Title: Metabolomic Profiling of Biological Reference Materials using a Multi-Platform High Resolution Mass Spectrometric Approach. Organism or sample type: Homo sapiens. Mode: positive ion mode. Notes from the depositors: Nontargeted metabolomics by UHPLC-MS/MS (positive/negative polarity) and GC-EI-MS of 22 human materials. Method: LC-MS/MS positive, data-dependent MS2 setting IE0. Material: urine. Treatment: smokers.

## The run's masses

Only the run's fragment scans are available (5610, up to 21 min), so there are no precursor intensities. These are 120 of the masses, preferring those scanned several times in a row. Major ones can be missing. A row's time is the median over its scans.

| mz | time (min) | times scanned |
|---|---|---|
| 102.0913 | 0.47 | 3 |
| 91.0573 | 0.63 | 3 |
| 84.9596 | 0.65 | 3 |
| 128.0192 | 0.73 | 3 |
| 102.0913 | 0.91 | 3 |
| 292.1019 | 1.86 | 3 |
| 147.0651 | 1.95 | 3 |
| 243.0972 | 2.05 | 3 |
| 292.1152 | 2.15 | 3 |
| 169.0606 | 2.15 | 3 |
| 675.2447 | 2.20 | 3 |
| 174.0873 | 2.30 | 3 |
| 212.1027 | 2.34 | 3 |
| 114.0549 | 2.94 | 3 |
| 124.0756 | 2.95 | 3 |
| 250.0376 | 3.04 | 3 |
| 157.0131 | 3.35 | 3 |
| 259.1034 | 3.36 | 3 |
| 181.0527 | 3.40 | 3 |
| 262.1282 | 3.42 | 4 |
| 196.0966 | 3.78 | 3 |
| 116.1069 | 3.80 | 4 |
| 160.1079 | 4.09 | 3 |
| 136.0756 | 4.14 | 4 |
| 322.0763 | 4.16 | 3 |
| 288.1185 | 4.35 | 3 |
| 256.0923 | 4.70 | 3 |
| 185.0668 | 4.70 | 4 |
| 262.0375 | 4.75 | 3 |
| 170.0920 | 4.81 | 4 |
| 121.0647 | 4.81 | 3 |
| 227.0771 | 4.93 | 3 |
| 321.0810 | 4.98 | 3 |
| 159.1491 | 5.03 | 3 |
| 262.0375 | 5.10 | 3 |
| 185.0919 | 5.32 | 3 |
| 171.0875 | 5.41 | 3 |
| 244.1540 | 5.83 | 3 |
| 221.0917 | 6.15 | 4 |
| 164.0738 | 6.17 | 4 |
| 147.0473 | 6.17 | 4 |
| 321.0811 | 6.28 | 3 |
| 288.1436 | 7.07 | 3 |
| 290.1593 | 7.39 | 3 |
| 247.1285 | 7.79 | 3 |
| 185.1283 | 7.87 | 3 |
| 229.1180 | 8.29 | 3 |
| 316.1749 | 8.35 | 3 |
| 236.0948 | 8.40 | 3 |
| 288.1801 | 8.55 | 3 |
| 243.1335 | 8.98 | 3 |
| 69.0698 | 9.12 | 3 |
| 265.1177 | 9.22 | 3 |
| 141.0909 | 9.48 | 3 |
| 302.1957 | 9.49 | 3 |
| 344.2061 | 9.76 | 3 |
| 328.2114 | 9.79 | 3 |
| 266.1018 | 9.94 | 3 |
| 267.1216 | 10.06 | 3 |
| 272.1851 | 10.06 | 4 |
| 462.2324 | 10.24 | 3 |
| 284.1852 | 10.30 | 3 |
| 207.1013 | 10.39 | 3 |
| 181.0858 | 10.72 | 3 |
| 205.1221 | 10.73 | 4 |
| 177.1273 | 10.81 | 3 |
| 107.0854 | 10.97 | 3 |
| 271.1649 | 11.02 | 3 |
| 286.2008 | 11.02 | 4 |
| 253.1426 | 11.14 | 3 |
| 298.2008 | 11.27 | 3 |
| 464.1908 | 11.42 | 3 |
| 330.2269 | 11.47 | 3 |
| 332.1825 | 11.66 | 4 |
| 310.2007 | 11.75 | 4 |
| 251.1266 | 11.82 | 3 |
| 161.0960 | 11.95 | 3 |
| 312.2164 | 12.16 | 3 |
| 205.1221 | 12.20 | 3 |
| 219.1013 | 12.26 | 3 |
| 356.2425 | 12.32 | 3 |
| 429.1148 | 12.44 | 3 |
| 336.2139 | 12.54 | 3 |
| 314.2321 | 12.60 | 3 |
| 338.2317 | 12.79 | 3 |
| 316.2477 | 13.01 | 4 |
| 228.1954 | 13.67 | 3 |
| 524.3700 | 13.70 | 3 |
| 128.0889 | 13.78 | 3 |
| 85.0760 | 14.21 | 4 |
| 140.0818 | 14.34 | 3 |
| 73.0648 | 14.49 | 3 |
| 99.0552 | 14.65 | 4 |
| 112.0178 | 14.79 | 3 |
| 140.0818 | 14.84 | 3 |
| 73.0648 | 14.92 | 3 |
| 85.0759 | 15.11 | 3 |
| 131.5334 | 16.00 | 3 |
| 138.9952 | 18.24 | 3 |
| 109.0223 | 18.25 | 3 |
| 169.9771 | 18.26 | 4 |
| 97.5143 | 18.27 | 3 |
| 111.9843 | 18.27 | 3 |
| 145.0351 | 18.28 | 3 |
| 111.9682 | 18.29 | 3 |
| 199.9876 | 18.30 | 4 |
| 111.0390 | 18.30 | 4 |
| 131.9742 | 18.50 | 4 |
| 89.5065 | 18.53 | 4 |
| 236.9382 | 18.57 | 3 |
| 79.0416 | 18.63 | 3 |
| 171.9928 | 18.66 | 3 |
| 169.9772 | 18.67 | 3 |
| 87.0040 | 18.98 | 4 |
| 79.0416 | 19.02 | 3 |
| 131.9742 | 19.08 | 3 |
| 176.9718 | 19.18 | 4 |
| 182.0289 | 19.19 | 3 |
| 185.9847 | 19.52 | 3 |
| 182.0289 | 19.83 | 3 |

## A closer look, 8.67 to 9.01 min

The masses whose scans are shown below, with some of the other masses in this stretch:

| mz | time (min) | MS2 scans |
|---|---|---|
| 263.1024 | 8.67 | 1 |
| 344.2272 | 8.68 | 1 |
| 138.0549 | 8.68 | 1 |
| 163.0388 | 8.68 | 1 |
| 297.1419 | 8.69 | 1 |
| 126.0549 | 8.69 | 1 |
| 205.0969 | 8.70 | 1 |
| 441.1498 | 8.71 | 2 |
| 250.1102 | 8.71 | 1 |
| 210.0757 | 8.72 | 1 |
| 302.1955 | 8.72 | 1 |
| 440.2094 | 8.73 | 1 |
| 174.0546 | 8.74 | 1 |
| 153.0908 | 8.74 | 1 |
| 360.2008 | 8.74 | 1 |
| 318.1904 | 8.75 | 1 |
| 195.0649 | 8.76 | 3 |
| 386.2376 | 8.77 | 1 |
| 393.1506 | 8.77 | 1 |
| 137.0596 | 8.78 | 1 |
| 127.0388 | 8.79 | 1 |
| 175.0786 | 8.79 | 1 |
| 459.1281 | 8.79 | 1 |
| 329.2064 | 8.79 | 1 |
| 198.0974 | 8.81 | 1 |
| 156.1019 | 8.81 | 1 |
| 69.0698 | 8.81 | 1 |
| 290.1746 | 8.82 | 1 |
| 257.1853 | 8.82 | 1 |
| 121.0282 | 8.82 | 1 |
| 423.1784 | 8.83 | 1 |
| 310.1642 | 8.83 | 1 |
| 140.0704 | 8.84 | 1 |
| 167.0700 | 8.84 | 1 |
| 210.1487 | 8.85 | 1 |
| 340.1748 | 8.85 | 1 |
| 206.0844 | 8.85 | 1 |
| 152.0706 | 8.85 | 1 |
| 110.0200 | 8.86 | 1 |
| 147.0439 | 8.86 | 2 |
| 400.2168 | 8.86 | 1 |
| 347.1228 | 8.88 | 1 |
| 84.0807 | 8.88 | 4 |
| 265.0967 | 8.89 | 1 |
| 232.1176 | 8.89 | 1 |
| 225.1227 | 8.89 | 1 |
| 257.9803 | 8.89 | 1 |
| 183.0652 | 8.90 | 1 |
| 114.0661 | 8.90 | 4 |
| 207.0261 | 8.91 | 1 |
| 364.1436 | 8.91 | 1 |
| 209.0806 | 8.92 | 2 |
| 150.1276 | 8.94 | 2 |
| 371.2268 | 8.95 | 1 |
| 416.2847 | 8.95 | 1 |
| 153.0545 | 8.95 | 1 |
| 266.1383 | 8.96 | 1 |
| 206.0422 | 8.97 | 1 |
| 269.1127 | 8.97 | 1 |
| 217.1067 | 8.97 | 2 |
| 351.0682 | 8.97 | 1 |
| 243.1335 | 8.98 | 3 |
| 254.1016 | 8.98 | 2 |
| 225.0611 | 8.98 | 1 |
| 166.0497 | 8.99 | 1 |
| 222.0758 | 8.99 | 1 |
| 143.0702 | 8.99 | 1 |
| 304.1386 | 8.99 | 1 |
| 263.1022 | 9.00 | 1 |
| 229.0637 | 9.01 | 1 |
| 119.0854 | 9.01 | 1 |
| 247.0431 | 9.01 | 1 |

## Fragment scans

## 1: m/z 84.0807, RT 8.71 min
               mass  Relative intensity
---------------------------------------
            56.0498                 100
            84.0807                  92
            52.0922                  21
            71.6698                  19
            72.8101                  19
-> Ion C5H10N+, likely [M+H]+ of C5H9N; structure open. A better scan would help confirm this.
Candidates for C5H9N [M+H]+, with the chance of each:
29% Pentanenitrile, CCCCC#N
4% 2-Methylbutyronitrile, CCC(C)C#N
67% not listed
Fragment ions:
m/z 56.0498 C3H6N+
m/z 84.0807 C5H10N+ (precursor)

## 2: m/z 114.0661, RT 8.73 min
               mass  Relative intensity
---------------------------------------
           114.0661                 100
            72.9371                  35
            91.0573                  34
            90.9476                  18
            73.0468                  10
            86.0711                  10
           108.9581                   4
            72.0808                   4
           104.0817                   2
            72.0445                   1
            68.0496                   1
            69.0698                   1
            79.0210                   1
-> Ion formula C4H8N3O+; adduct and structure open. A better scan would help confirm this.

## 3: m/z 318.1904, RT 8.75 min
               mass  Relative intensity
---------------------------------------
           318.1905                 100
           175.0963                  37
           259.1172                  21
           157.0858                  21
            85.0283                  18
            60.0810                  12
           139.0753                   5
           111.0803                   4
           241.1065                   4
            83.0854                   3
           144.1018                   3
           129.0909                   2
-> Tentatively the lipid CAR 8:1;O2 (C15H27NO6, [M+H]+).
Fragment ions:
m/z 60.0810 C3H10N+
m/z 83.0854 C6H11+
m/z 85.0283 C4H5O2+
m/z 111.0803 C7H11O+
m/z 129.0909 C7H13O2+
m/z 139.0753 C8H11O2+
m/z 144.1018 C7H14NO2+
m/z 157.0858 C8H13O3+
m/z 175.0963 C8H15O4+
m/z 241.1065 C12H17O5+
m/z 259.1172 C12H19O6+
m/z 318.1905 C15H28NO6+ (precursor)

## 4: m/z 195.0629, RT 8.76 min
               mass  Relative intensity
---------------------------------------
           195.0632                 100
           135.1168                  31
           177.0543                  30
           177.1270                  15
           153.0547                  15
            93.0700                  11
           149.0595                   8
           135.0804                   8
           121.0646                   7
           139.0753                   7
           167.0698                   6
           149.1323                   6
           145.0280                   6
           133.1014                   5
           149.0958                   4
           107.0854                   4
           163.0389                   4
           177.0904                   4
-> Best ion formula, uncertain: C8H12NaO4+. Another ion of the same compound would help confirm this.

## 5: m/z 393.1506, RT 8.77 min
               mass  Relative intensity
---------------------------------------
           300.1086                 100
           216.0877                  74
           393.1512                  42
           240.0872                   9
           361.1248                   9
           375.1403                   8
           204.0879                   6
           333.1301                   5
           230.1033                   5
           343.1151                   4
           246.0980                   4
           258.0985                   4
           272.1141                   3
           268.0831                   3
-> Tentatively COC(=O)NC(C(=O)OC)C(O)Cc1c(C)nc2n(C)c3nc[nH]c3c(=O)n12 (C16H20N6O6, [M+H]+).
Candidates for C16H20N6O6 [M+H]+, with the chance of each:
67% COC(=O)NC(C(=O)OC)C(O)Cc1c(C)nc2n(C)c3nc[nH]c3c(=O)n12
3% COC(=O)NC(CC(O)c1c(C)nc2n(C)c3nc[nH]c3c(=O)n12)C(=O)OC (in silico)
30% not listed
Fragment ions:
m/z 204.0879 C9H10N5O+
m/z 216.0877 C10H10N5O+
m/z 230.1033 C11H12N5O+
m/z 300.1086 C14H14N5O3+
m/z 333.1301 C14H17N6O4+
m/z 343.1151 C15H15N6O4+
m/z 361.1248 C15H17N6O5+
m/z 375.1403 C16H19N6O5+
m/z 393.1512 C16H21N6O6+ (precursor)

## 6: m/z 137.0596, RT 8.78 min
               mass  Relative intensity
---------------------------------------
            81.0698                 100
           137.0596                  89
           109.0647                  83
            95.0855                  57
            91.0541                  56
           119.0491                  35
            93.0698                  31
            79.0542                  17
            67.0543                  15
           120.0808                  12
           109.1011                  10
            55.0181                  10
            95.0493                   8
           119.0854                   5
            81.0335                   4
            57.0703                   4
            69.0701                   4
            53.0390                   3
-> Mass differences fit H2O to 119.0491, CO to 109.0647, CO2 to 93.0698, CH2O2 to 91.0541. By mass alone: 109.0647 C7H9O+, 95.0493 C6H7O+, 93.0698 C7H9+, 91.0541 C7H7+, 81.0698 C6H9+, 79.0542 C6H7+, 67.0543 C5H7+, 55.0181 C3H3O+. Commonly read as 91.0541 (benzyl or tropylium), though other structures fit. No formula scored well. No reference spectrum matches.

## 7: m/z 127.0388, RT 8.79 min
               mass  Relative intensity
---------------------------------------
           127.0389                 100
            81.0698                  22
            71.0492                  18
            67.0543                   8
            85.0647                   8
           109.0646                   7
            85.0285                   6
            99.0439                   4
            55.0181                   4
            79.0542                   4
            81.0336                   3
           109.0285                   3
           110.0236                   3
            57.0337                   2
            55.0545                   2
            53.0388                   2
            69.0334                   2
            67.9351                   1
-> Ion formula C6H7O3+; adduct and structure open.
Fragment ions:
m/z 53.0388 C4H5+
m/z 55.0181 C3H3O+
m/z 55.0545 C4H7+
m/z 57.0337 C3H5O+
m/z 69.0334 C4H5O+
m/z 71.0492 C4H7O+
m/z 81.0336 C5H5O+
m/z 85.0285 C4H5O2+
m/z 99.0439 C5H7O2+
m/z 109.0285 C6H5O2+
m/z 127.0389 C6H7O3+ (precursor)

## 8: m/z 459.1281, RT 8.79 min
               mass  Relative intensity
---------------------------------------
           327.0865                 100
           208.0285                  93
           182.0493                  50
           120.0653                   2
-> [M+H]+ of C16H22N6O8S, probably CSc1nc(NC(=O)NC(C(=O)O)C(C)O)c2ncn(C3OC(CO)C(O)C3O)c2n1.
Candidates for C16H22N6O8S [M+H]+, with the chance of each:
74% CSc1nc(NC(=O)NC(C(=O)O)C(C)O)c2ncn(C3OC(CO)C(O)C3O)c2n1
26% not listed
Fragment ions:
m/z 182.0493 C6H8N5S+
m/z 208.0285 C7H6N5OS+
m/z 327.0865 C11H15N6O4S+

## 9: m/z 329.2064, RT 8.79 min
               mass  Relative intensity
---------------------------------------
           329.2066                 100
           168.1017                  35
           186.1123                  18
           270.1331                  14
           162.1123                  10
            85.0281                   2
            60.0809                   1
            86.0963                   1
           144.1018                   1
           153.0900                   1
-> Best ion formula, uncertain: C16H29N2O5+.
Candidates for C16H28N2O5 [M+H]+, with the chance of each:
14% C[N+](C)(C)CC(CC(=O)[O-])OC(=O)CCC(=O)N1CCCCC1 (in silico)
86% not listed
Fragment ions:
m/z 85.0281 C4H5O2+
m/z 162.1123 C7H16NO3+
m/z 168.1017 C9H14NO2+
m/z 186.1123 C9H16NO3+
m/z 270.1331 C13H20NO5+
m/z 329.2066 C16H29N2O5+ (precursor)

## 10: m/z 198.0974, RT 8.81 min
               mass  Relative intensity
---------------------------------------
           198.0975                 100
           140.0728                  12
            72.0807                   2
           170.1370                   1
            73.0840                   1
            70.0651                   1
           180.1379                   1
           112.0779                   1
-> No formula scored well. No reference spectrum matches.

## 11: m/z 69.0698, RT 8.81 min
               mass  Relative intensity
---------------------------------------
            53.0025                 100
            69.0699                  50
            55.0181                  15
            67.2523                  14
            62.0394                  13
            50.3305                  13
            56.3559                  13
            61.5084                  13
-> Best ion formula, uncertain: C5H9+. A better scan would help confirm this.

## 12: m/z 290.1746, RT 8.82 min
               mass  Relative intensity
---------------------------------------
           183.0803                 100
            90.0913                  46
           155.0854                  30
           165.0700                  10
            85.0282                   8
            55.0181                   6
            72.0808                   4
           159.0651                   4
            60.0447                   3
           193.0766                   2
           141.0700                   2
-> Best ion formula, uncertain: C17H24NO3+. Another ion of the same compound would help confirm this. Much of the strong signal is not assigned to this ion.

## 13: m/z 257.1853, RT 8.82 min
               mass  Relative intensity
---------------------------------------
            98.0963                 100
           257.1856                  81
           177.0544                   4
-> Best ion formula, uncertain: C13H25N2O3+. A better scan would help confirm this.
Fragment ions:
m/z 98.0963 C6H12N+
m/z 257.1856 C13H25N2O3+ (precursor)

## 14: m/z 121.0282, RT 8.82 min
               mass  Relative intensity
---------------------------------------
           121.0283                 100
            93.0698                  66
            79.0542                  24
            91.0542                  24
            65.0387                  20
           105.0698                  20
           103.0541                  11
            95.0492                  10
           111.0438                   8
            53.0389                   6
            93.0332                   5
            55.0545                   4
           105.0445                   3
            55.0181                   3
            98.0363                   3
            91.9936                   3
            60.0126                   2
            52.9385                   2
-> Ion formula C7H5O2+; adduct and structure open.

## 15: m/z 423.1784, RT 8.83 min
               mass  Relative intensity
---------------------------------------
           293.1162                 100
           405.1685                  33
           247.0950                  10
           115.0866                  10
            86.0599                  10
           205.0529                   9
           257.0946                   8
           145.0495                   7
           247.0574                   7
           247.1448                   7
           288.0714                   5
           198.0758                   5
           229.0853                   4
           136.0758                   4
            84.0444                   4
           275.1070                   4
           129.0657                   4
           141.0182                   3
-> Mass differences fit H2O to 405.1685. By mass alone: 145.0495 C6H9O4+, 115.0866 C5H11N2O+, 86.0599 C4H8NO+. Ranked ion formulas (unconfirmed): C19H28N4O5P+ 0.09. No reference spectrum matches.

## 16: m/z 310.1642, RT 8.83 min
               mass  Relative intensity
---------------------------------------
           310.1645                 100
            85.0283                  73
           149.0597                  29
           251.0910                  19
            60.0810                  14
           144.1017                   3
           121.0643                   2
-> Ion formula C16H24NO5+; adduct and structure open. Class: Fatty Acyls.
Fragment ions:
m/z 60.0810 C3H10N+
m/z 85.0283 C4H5O2+
m/z 149.0597 C9H9O2+
m/z 251.0910 C13H15O5+
m/z 310.1645 C16H24NO5+ (precursor)

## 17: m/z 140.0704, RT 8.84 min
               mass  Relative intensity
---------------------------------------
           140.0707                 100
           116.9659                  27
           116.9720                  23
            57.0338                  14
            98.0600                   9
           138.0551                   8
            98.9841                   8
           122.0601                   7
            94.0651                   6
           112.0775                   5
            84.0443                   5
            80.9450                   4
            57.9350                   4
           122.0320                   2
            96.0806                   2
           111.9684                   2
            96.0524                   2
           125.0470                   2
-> Ion formula C7H10NO2+; adduct and structure open.

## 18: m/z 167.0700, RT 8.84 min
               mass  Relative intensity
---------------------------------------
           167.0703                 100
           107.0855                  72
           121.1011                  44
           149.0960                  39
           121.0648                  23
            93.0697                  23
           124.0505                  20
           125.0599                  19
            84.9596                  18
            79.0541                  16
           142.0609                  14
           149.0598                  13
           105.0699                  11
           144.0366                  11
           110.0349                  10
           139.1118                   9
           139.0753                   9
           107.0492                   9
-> Ion C9H11O3+, likely [M+H]+ of C9H10O3; structure open.
Fragment ions:
m/z 79.0541 C6H7+
m/z 93.0697 C7H9+
m/z 105.0699 C8H9+
m/z 107.0492 C7H7O+
m/z 121.0648 C8H9O+
m/z 125.0599 C7H9O2+
m/z 139.0753 C8H11O2+
m/z 149.0598 C9H9O2+
m/z 167.0703 C9H11O3+ (precursor)

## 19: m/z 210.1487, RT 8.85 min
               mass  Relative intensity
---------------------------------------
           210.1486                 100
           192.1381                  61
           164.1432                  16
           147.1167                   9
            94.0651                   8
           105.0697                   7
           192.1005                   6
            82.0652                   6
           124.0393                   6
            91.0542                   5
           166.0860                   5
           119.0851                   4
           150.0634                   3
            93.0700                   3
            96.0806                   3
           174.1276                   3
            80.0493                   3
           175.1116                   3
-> Ion C12H20NO2+, likely [M+H]+ of C12H19NO2; structure open.
Candidates for C12H19NO2 [M+H]+, with the chance of each:
6% Crisugabalin, NCC1(CC(=O)O)C2CCC3CC2C1C3
4% 12-iminododeca-4,8-dienoic acid, N=CCCC=CCCC=CCCC(=O)O
90% not listed
Fragment ions:
m/z 80.0493 C5H6N+
m/z 82.0652 C5H8N+
m/z 91.0542 C7H7+
m/z 93.0700 C7H9+
m/z 94.0651 C6H8N+
m/z 96.0806 C6H10N+
m/z 105.0697 C8H9+
m/z 119.0851 C9H11+
m/z 124.0393 C6H6NO2+
m/z 147.1167 C11H15+
m/z 164.1432 C11H18N+
m/z 166.0860 C9H12NO2+
m/z 174.1276 C12H16N+
m/z 175.1116 C12H15O+
m/z 192.1381 C12H18NO+
m/z 210.1486 C12H20NO2+ (precursor)

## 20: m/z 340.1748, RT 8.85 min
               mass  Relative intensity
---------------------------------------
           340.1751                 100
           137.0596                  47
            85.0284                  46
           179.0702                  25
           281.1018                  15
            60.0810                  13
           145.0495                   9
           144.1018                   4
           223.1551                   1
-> Ion formula C17H26NO6+; adduct and structure open. Class: Fatty Acyls.
Fragment ions:
m/z 60.0810 C3H10N+
m/z 85.0284 C4H5O2+
m/z 137.0596 C8H9O2+
m/z 144.1018 C7H14NO2+
m/z 145.0495 C6H9O4+
m/z 179.0702 C10H11O3+
m/z 281.1018 C14H17O6+
m/z 340.1751 C17H26NO6+ (precursor)

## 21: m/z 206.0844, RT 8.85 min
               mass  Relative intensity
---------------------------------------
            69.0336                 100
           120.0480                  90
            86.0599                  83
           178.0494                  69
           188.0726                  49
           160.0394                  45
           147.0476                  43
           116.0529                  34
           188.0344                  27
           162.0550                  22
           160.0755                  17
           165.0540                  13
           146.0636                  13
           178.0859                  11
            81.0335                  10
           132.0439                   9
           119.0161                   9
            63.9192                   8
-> Mass differences fit C2H4O2 to 146.0636. Ranked ion formulas (unconfirmed): C8H16NO3S+ 0.80. Top candidate: [M+H]+ of C8H15NO3S. Assuming C8H16NO3S+: assigned product ions: 147.0476 C6H11O2S+, 146.0636 C6H12NOS+, 120.0480 C4H10NOS+, 119.0161 C4H7O2S+, 116.0529 C5H10NS+, 86.0599 C4H8NO+, 81.0335 C5H5O+, 69.0336 C4H5O+. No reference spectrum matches.

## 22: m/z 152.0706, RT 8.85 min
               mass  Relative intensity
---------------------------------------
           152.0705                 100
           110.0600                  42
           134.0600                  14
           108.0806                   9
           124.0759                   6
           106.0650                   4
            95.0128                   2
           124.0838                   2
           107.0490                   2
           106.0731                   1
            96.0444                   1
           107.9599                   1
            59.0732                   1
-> [M+H]+ of C8H9NO2, probably Acetaminophen, CC(=O)Nc1ccc(O)cc1.
Candidates for C8H9NO2 [M+H]+, with the chance of each:
81% Acetaminophen, CC(=O)Nc1ccc(O)cc1
19% not listed
Fragment ions:
m/z 95.0128 C5H3O2+
m/z 106.0650 C7H8N+
m/z 107.0490 C7H7O+
m/z 108.0806 C7H10N+
m/z 110.0600 C6H8NO+
m/z 124.0759 C7H10NO+
m/z 134.0600 C8H8NO+
m/z 152.0705 C8H10NO2+ (precursor)

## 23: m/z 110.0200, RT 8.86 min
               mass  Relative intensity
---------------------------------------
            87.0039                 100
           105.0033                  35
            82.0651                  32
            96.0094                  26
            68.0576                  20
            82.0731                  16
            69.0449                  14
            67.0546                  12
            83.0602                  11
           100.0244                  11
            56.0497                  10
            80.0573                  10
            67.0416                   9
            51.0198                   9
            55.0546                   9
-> Reads as inorganic or metal-containing ion. A better scan would help confirm this.

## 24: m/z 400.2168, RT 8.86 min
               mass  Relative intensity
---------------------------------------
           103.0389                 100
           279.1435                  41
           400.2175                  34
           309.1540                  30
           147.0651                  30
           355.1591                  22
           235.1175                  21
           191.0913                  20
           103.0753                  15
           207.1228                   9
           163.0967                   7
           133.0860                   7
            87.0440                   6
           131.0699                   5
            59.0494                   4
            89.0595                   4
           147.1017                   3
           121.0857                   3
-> Ion C16H34NO10+, likely [M+NH4]+ of C16H30O10; structure open.
Candidates for C16H30O10 [M+NH4]+, with the chance of each:
14% COC(=O)CCOCCOCCOCCOCCOCCOCC(=O)O
11% CCOC(=O)COCCOCCOCCOCCOCCOCC(=O)O (in silico)
75% not listed
Fragment ions:
m/z 59.0494 C3H7O+
m/z 87.0440 C4H7O2+
m/z 103.0389 C4H7O3+
m/z 103.0753 C5H11O2+
m/z 131.0699 C6H11O3+
m/z 133.0860 C6H13O3+
m/z 147.0651 C6H11O4+
m/z 163.0967 C7H15O4+
m/z 191.0913 C8H15O5+
m/z 207.1228 C9H19O5+
m/z 235.1175 C10H19O6+
m/z 279.1435 C12H23O7+
m/z 309.1540 C13H25O8+
m/z 355.1591 C14H27O10+
m/z 400.2175 C16H34NO10+ (precursor)

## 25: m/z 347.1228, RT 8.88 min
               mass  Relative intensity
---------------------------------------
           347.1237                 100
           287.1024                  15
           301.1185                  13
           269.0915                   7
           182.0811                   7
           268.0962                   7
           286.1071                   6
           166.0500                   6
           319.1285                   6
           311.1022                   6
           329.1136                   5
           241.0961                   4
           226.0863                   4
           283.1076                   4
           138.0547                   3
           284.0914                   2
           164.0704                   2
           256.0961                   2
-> Ion C17H19N2O6+, likely [M+H]+ of C17H18N2O6; structure open.
Fragment ions:
m/z 138.0547 C7H8NO2+
m/z 164.0704 C9H10NO2+
m/z 166.0500 C8H8NO3+
m/z 182.0811 C9H12NO3+
m/z 226.0863 C14H12NO2+
m/z 241.0961 C14H13N2O2+
m/z 256.0961 C15H14NO3+
m/z 268.0962 C16H14NO3+
m/z 269.0915 C15H13N2O3+
m/z 283.1076 C16H15N2O3+
m/z 284.0914 C16H14NO4+
m/z 286.1071 C16H16NO4+
m/z 287.1024 C15H15N2O4+
m/z 301.1185 C16H17N2O4+
m/z 311.1022 C17H15N2O4+
m/z 319.1285 C16H19N2O5+
m/z 329.1136 C17H17N2O5+
m/z 347.1237 C17H19N2O6+ (precursor)

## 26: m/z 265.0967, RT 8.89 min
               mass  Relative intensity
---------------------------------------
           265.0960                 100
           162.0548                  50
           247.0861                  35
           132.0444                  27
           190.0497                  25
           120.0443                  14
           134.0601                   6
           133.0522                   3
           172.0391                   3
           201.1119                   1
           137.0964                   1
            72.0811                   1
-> Ion C16H13N2O2+, likely [M+H]+ of C16H12N2O2; structure open.
Candidates for C16H12N2O2 [M+H]+, with the chance of each:
11% 2-(3-oxo-1,2-dihydroindol-2-yl)-1,2-dihydroindol-3-one, O=C1c2ccccc2NC1C1Nc2ccccc2C1=O
3% 1-(3-oxo-1,2-dihydroindol-2-yl)-2H-indol-3-one, O=C1CN(C2Nc3ccccc3C2=O)c2ccccc21
86% not listed
Fragment ions:
m/z 120.0443 C7H6NO+
m/z 132.0444 C8H6NO+
m/z 134.0601 C8H8NO+
m/z 162.0548 C9H8NO2+
m/z 172.0391 C10H6NO2+
m/z 247.0861 C16H11N2O+
m/z 265.0960 C16H13N2O2+ (precursor)

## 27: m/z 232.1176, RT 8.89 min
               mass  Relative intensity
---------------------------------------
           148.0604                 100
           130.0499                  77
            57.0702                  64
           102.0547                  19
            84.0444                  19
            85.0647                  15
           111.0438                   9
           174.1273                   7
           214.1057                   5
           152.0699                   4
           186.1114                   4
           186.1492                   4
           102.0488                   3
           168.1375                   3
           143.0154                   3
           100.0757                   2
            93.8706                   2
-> Ion C10H18NO5+, likely [M+H]+ of C10H17NO5; structure open.
Candidates for C10H17NO5 [M+H]+, with the chance of each:
32% CC(C)CC(=O)NC(CCC(=O)O)C(=O)O
3% Glu-C5:0, CCCCC(=O)NC(CCC(=O)O)C(=O)O (in silico)
65% not listed
Fragment ions:
m/z 57.0702 C4H9+
m/z 84.0444 C4H6NO+
m/z 85.0647 C5H9O+
m/z 102.0547 C4H8NO2+
m/z 111.0438 C6H7O2+
m/z 130.0499 C5H8NO3+
m/z 148.0604 C5H10NO4+
m/z 152.0699 C8H10NO2+
m/z 186.1114 C9H16NO3+

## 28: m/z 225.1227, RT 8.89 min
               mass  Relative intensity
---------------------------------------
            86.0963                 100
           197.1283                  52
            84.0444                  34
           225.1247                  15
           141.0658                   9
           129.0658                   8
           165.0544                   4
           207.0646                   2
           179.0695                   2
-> Ion formula C11H17N2O3+; adduct and structure open.
Candidates, with the chance of each:
14% Pyroglutamylleucine, CC(C)CC(NC(=O)C1CCC(=O)N1)C(=O)O as [M+H-H2O]+
13% CC(C)CC1NC(=O)C(CCC(=O)O)NC1=O as [M+H-H2O]+
3% CC(C)CC1NC(=O)C2CC(=O)CN2C1=O as [M+H]+ (in silico)
70% not listed
Fragment ions:
m/z 84.0444 C4H6NO+
m/z 86.0963 C5H12N+
m/z 129.0658 C5H9N2O2+
m/z 141.0658 C6H9N2O2+
m/z 197.1283 C10H17N2O2+
m/z 225.1247 C11H17N2O3+ (precursor)

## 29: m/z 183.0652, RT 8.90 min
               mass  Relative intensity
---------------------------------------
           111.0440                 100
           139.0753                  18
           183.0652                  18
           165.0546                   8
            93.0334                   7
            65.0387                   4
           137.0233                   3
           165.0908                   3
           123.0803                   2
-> Ion formula C9H11O4+; adduct and structure open.
Fragment ions:
m/z 65.0387 C5H5+
m/z 93.0334 C6H5O+
m/z 111.0440 C6H7O2+
m/z 139.0753 C8H11O2+
m/z 165.0546 C9H9O3+
m/z 183.0652 C9H11O4+ (precursor)

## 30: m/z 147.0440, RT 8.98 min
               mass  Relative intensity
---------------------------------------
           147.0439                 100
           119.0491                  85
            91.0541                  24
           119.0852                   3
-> Ion formula C9H7O2+; adduct and structure open. May be an in-source fragment.
Fragment ions:
m/z 91.0541 C7H7+
m/z 119.0491 C8H7O+
m/z 147.0439 C9H7O2+ (precursor)

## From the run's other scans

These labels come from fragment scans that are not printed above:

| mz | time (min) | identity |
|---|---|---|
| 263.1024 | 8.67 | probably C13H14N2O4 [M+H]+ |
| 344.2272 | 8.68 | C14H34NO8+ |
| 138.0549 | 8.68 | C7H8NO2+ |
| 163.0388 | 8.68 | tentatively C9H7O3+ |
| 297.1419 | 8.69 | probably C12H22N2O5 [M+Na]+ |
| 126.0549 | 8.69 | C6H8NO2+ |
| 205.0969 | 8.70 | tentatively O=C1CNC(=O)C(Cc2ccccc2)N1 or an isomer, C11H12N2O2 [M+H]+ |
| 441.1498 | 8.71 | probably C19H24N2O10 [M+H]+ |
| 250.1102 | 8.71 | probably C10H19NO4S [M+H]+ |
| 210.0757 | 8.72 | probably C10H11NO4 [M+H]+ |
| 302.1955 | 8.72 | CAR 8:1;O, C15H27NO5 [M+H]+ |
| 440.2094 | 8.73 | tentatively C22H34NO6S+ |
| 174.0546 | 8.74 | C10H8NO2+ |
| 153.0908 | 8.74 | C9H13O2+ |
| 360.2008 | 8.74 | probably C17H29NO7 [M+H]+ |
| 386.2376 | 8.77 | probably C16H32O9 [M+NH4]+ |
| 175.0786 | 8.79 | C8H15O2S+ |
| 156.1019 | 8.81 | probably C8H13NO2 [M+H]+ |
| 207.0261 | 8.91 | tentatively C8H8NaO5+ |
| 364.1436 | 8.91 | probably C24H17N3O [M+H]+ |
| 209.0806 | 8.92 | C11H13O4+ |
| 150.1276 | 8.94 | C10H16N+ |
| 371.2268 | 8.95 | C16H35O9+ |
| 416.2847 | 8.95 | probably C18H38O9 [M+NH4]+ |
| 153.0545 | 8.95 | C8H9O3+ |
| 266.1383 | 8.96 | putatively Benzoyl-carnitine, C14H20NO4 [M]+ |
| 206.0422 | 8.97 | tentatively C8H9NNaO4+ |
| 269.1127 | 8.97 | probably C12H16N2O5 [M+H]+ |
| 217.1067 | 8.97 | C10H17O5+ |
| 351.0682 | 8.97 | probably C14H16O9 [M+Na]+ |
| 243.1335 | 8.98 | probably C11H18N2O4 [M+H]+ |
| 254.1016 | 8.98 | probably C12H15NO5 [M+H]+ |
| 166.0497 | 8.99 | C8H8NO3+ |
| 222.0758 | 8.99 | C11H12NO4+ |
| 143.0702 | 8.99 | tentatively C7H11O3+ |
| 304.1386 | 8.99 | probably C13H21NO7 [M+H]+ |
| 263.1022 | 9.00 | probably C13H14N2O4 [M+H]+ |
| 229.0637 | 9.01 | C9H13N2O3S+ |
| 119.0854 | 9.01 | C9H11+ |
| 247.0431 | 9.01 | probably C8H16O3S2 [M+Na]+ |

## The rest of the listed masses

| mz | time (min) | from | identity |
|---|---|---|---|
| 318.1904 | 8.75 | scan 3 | tentatively CAR 8:1;O2, C15H27NO6 [M+H]+ |
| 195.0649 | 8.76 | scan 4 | tentatively C8H12NaO4+ |
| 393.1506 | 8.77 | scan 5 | tentatively COC(=O)NC(C(=O)OC)C(O)Cc1c(C)nc2n(C)c3nc[nH]c3c(=O)n12, C16H20N6O6 [M+H]+ |
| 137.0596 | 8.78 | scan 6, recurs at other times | unlabelled (perhaps background, or a peak's tail) |
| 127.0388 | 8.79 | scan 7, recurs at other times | C6H7O3+ (perhaps background, or a peak's tail) |
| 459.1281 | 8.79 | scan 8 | likely CSc1nc(NC(=O)NC(C(=O)O)C(C)O)c2ncn(C3OC(CO)C(O)C3O)c2n1, C16H22N6O8S [M+H]+ |
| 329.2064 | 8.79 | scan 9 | tentatively C16H29N2O5+ |
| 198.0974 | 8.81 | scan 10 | unlabelled |
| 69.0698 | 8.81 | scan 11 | tentatively C5H9+ |
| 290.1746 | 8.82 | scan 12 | tentatively C17H24NO3+ (the spectrum may be mixed) |
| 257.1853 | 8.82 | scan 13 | tentatively C13H25N2O3+ |
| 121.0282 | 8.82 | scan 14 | probably C7H5O2+ |
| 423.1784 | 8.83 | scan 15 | unlabelled |
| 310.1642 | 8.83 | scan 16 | C16H24NO5+ |
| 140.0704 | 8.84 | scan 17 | probably C7H10NO2+ |
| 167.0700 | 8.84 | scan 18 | probably C9H10O3 [M+H]+ |
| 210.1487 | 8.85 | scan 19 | probably C12H19NO2 [M+H]+ |
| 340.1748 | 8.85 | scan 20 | C17H26NO6+ |
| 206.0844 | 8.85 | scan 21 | unlabelled |
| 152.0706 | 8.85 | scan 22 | likely Acetaminophen, C8H9NO2 [M+H]+ |
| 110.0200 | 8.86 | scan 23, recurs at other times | probably an inorganic or metal-containing ion (perhaps background, or a peak's tail) |
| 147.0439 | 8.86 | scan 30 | C9H7O2+ |
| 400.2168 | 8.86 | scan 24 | probably C16H30O10 [M+NH4]+ |
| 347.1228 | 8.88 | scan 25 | probably C17H18N2O6 [M+H]+ |
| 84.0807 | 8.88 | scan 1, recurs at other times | probably C5H9N [M+H]+ (perhaps background, or a peak's tail) |
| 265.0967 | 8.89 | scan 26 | probably C16H12N2O2 [M+H]+ |
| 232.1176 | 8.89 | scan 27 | probably C10H17NO5 [M+H]+ |
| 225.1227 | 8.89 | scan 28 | C11H17N2O3+ |
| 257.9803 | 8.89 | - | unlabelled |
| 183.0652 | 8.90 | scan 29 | C9H11O4+ |
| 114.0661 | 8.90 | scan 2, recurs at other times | probably C4H8N3O+ (perhaps background, or a peak's tail) |
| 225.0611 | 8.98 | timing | probably [M+H]+ of the molecule that gives 247.0431 (C8H16O3S2) |

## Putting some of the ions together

- At 9.01 min, 2 masses probably come from one molecule, C8H16O3S2: 247.0431 [M+Na]+ and 225.0611 [M+H]+.